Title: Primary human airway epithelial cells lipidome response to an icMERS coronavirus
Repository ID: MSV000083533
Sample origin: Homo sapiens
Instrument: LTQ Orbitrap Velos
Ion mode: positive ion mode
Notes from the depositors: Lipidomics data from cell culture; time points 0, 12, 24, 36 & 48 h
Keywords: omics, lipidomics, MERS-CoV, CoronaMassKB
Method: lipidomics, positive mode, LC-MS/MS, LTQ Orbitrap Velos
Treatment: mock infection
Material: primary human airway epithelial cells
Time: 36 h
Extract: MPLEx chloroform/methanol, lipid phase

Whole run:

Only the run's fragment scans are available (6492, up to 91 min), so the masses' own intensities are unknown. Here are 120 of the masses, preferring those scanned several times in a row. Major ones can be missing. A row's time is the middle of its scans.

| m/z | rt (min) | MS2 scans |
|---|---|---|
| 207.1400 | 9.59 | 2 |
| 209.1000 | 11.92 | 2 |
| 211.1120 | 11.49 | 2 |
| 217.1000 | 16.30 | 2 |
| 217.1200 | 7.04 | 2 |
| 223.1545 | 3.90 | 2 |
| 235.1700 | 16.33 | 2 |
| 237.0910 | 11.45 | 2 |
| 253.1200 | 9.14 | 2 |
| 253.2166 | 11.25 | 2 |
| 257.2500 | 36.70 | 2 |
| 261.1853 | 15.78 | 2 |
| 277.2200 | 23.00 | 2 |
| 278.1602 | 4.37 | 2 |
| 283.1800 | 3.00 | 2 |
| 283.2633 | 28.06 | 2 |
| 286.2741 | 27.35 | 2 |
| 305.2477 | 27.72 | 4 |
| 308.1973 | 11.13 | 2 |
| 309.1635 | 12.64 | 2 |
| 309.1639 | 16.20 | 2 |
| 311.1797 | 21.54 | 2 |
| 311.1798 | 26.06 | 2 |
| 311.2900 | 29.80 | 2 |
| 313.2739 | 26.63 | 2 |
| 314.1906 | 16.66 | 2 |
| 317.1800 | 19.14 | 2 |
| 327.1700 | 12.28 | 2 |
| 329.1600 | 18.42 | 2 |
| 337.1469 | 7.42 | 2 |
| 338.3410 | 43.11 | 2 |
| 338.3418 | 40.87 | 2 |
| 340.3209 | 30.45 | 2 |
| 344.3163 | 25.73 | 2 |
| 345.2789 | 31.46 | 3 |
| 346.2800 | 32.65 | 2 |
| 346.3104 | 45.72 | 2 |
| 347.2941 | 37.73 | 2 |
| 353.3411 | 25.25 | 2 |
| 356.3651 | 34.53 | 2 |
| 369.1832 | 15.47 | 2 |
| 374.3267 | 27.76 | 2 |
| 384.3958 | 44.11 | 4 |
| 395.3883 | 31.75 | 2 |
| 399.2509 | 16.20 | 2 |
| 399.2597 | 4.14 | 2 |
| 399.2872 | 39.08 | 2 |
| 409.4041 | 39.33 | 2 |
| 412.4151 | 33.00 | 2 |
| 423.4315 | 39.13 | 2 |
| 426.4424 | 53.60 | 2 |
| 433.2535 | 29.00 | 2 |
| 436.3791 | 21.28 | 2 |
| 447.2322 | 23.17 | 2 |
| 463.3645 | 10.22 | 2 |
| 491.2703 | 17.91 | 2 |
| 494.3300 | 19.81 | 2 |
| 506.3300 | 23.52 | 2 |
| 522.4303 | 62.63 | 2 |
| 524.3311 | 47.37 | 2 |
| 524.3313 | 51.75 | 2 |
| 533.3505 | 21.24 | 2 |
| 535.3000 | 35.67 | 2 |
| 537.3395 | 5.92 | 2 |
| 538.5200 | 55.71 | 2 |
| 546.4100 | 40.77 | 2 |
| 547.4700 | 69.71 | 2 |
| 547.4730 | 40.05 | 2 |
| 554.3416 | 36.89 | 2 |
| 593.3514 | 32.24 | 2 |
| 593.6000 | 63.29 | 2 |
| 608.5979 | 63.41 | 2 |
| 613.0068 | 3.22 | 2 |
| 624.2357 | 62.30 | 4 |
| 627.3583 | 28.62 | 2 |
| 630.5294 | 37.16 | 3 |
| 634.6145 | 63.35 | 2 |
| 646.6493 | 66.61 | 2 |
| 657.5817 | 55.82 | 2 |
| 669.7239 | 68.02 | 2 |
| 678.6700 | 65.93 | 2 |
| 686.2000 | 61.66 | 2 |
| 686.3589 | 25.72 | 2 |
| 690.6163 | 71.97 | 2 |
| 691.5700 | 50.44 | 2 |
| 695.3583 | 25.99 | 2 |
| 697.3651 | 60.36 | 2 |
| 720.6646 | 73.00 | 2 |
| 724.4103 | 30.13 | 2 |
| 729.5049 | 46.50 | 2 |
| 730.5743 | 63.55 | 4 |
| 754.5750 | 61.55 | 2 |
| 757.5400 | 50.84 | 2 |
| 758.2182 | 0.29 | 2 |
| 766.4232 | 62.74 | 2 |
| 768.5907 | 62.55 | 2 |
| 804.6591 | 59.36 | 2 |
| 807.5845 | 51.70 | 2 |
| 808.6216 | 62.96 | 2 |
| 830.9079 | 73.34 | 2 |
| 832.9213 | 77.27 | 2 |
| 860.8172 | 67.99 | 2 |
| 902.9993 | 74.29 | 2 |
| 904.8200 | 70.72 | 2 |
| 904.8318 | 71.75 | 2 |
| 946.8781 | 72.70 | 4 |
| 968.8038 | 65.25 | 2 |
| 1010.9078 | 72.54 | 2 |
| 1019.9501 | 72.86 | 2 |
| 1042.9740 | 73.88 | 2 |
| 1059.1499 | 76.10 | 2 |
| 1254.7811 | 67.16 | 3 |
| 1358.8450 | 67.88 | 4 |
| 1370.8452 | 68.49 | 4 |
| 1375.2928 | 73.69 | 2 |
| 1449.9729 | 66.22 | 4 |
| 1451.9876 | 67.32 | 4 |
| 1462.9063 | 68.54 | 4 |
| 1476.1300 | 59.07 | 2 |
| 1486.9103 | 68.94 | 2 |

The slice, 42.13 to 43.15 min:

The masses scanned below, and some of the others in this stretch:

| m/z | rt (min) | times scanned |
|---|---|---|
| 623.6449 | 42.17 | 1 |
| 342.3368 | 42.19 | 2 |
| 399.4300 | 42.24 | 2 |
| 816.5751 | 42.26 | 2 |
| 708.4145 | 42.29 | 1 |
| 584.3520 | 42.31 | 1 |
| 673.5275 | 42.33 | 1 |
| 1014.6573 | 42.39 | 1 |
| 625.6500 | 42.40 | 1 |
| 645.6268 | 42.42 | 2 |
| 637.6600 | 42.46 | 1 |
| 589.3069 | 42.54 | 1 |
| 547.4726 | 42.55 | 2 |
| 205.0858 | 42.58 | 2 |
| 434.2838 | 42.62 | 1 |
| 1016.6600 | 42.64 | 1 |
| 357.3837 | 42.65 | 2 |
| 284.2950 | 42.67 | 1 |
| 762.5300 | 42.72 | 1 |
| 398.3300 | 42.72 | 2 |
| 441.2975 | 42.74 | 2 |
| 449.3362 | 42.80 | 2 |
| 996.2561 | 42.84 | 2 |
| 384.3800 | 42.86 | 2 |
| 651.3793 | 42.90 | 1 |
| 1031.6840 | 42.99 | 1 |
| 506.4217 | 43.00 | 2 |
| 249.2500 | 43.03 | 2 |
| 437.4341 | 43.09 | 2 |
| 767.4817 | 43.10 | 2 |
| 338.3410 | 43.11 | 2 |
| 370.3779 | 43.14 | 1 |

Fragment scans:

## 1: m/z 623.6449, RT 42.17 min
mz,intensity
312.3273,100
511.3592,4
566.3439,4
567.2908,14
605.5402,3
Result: Possibly a dimer of the ion at 312.3273. Formula candidates: C40H83N2O2+, score 0.24.

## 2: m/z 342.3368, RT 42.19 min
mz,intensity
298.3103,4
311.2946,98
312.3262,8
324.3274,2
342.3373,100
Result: Composition C21H44NO2+; not identified further. Estimated probability 1.00.
Peak assignments: 298.3103: C19H40NO+ (C2H4O lost); 311.2946: C20H39O2+ (CH5N lost); 312.3262: C20H42NO+ (CH2O lost); 342.3373: C21H44NO2+ (precursor)

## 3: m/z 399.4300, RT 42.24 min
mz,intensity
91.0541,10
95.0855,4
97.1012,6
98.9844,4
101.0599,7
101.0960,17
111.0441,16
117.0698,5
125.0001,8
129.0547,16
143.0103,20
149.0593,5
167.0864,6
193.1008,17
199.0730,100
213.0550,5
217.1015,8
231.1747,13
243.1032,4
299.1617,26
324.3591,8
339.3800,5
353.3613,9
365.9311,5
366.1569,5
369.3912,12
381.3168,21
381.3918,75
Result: By mass alone: 167.0864 C13H11+, 117.0698 C9H9+, 111.0441 C6H7O2+, 101.0599 C5H9O2+, 97.1012 C7H13+, 91.0541 C7H7+.

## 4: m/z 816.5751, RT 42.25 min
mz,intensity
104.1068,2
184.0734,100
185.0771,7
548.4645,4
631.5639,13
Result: Lipid PS 38:2 (C44H82NO10P, [M+H]+); chains and positions are not fixed. Estimated probability 0.92.
Peak assignments: 184.0734: C5H15NO4P+; 631.5639: C41H75O4+

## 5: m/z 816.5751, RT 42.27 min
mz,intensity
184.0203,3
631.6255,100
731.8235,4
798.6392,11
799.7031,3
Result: Likely the lipid PS 38:2 (C44H82NO10P, [M+H]+). This scan alone may not settle the call. Estimated probability 0.89.

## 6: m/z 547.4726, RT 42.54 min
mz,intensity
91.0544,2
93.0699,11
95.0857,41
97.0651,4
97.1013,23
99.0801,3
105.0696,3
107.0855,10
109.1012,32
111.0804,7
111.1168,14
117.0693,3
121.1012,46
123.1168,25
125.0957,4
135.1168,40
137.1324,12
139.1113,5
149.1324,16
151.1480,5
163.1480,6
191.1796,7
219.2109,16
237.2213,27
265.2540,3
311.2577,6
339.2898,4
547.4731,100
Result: Composition C35H63O4+; not identified further. Estimated probability 0.97. Class: Glycerolipids.
Peak assignments: 91.0544: C7H7+; 93.0699: C7H9+; 95.0857: C7H11+; 97.0651: C6H9O+; 97.1013: C7H13+; 99.0801: C6H11O+; 105.0696: C8H9+; 107.0855: C8H11+; 109.1012: C8H13+; 111.0804: C7H11O+; 111.1168: C8H15+; 117.0693: C9H9+; 121.1012: C9H13+; 123.1168: C9H15+; 125.0957: C8H13O+; 135.1168: C10H15+; 137.1324: C10H17+; 139.1113: C9H15O+; 149.1324: C11H17+; 151.1480: C11H19+; 163.1480: C12H19+; 191.1796: C14H23+; 219.2109: C16H27+; 237.2213: C16H29O+; 265.2540: C18H33O+; 311.2577: C19H35O3+; 339.2898: C21H39O3+; 547.4731: C35H63O4+ (precursor)

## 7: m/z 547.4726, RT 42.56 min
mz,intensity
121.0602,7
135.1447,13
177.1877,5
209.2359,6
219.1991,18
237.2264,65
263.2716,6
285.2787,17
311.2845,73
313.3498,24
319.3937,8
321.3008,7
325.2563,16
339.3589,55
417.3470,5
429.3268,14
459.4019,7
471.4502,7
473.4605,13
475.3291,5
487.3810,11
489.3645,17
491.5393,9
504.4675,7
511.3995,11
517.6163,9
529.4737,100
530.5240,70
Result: Composition C35H63O4+; not identified further. This scan alone may not settle the call.

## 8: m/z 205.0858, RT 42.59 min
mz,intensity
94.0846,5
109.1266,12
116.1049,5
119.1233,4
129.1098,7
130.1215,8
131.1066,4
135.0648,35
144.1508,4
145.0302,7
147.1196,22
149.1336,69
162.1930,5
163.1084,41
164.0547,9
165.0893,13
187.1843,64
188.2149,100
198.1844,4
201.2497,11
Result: Tentative composition C12H13O3+. This scan alone may not settle the call. Much of the strong signal is not assigned to this ion.

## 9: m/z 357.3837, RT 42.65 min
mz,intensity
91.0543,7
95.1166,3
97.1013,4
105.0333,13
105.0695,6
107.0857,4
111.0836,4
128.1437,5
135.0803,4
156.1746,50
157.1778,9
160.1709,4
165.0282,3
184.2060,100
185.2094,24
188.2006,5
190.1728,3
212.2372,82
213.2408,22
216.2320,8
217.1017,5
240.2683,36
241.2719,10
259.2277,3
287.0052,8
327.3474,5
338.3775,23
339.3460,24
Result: By mass alone: 156.1746 C10H22N+, 105.0695 C8H9+, 91.0543 C7H7+. Formula candidates: C22H49N2O+, score 0.25.

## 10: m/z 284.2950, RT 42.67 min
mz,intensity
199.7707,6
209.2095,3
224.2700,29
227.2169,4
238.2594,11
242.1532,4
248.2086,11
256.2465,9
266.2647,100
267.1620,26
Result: Tentative composition C18H38NO+.

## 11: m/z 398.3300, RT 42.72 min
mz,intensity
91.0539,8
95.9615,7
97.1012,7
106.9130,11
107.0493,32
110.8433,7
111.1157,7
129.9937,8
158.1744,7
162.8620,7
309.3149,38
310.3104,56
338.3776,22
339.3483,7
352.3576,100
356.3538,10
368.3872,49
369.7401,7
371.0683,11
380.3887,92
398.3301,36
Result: By mass alone: 107.0493 C7H7O+, 97.1012 C7H13+, 91.0539 C7H7+.

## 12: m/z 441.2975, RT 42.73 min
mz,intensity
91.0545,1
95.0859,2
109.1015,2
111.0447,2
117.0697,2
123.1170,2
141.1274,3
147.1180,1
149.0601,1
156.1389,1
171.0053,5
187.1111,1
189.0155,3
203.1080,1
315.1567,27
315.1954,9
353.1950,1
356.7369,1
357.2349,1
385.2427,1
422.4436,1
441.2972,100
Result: [M+Na]+ of C26H42O4; probably Diisononyl phthalate, CC(C)CCCCCCOC(=O)c1ccccc1C(=O)OCCCCCCC(C)C or a near isomer. Estimated probability 0.81.
Peak assignments: 91.0545: C7H7+; 95.0859: C7H11+; 109.1015: C8H13+; 111.0447: C6H7O2+; 117.0697: C9H9+; 123.1170: C9H15+; 141.1274: C9H17O+; 149.0601: C9H9O2+; 187.1111: C13H15O+; 189.0155: C8H6NaO4+; 315.1567: C17H24NaO4+; 315.1954: C20H27O3+; 441.2972: C26H42NaO4+ (precursor)

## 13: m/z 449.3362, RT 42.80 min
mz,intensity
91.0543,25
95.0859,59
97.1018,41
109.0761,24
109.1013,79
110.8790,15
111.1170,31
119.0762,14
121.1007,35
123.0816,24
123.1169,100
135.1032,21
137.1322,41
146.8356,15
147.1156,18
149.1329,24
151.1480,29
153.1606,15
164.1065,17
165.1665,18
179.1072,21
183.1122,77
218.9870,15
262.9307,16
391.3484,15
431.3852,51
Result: By mass alone: 151.1480 C11H19+, 149.1329 C11H17+, 137.1322 C10H17+, 123.1169 C9H15+, 121.1007 C9H13+, 111.1170 C8H15+, 109.1013 C8H13+, 109.0761 C6H9N2+, 97.1018 C7H13+, 95.0859 C7H11+, 91.0543 C7H7+. Often a marker: 91.0543 (benzyl or tropylium); isomers are possible. Formula candidates: C26H45N2O4+, score 0.35.

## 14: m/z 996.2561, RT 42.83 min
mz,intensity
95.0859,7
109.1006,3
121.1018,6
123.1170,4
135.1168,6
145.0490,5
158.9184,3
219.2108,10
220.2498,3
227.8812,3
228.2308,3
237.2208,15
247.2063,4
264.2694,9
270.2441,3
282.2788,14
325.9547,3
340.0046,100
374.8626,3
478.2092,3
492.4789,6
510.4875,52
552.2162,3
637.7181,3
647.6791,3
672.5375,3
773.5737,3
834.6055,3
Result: By mass alone: 135.1168 C10H15+, 121.1018 C9H13+, 95.0859 C7H11+.

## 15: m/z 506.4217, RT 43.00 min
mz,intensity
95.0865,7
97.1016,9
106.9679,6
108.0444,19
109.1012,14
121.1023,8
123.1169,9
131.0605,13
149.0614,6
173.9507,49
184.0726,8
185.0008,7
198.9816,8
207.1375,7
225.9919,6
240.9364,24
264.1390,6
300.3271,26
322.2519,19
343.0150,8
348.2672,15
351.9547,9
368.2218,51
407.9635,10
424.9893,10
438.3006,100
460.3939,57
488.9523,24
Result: By mass alone: 131.0605 C8H7N2+, 123.1169 C9H15+, 109.1012 C8H13+, 97.1016 C7H13+.

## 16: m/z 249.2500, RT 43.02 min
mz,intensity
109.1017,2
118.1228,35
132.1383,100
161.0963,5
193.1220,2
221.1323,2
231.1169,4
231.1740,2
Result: No confident match or formula.

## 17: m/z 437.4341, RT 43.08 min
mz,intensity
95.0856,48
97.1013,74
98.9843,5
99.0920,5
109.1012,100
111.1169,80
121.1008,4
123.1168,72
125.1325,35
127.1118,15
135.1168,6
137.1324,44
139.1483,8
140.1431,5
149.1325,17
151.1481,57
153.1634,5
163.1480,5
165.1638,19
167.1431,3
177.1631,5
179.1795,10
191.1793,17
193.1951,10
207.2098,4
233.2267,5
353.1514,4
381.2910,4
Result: Ion C29H57O2+, likely [M+H]+ of C29H56O2; structure open. Estimated probability 0.86.
Peak assignments: 95.0856: C7H11+; 97.1013: C7H13+; 109.1012: C8H13+; 111.1169: C8H15+; 121.1008: C9H13+; 123.1168: C9H15+; 125.1325: C9H17+; 127.1118: C8H15O+; 135.1168: C10H15+; 137.1324: C10H17+; 139.1483: C10H19+; 149.1325: C11H17+; 151.1481: C11H19+; 153.1634: C11H21+; 163.1480: C12H19+; 165.1638: C12H21+; 177.1631: C13H21+; 179.1795: C13H23+; 191.1793: C14H23+; 193.1951: C14H25+; 233.2267: C17H29+

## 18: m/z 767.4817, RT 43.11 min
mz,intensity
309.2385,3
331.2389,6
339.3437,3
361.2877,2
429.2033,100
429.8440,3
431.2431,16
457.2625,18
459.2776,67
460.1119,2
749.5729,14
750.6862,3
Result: Tentative composition C40H73NaO10P+.

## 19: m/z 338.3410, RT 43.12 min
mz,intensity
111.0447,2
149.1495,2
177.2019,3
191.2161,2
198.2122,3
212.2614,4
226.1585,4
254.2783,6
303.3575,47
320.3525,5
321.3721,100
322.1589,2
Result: Composition C22H44NO+; not identified further. This scan alone may not settle the call. Much of the strong signal is not assigned to this ion.

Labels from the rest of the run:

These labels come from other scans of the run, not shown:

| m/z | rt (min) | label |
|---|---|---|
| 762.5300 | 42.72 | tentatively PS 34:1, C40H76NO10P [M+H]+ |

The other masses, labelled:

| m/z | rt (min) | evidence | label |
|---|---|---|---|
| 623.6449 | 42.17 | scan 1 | not assigned |
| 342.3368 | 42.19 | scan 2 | C21H44NO2+ |
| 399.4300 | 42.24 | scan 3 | not assigned |
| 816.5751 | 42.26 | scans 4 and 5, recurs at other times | PS 38:2, C44H82NO10P [M+H]+ (perhaps background, or a peak's tail) |
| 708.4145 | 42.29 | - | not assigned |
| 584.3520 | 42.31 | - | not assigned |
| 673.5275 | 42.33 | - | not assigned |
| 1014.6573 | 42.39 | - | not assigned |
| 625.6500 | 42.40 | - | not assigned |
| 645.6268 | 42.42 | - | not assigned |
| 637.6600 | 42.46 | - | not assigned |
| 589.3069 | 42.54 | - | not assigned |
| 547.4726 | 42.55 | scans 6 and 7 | C35H63O4+ |
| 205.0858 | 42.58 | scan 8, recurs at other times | tentatively C12H13O3+ (the spectrum may be mixed) (perhaps background, or a peak's tail) |
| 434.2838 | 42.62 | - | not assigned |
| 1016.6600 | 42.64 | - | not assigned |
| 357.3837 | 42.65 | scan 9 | not assigned |
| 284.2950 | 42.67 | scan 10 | tentatively C18H38NO+ |
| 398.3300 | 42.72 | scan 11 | not assigned |
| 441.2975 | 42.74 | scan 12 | likely Diisononyl phthalate or an isomer, C26H42O4 [M+Na]+, usually a lab contaminant |
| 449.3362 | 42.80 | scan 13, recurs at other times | not assigned (perhaps background, or a peak's tail) |
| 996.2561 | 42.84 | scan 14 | not assigned |
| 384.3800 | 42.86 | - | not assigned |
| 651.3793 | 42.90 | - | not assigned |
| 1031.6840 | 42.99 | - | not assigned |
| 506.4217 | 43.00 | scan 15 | not assigned |
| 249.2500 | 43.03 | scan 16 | not assigned |
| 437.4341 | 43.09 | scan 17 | probably C29H56O2 [M+H]+ |
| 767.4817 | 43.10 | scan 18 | tentatively C40H73NaO10P+ |
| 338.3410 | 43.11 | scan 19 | probably C22H44NO+ (the spectrum may be mixed) |
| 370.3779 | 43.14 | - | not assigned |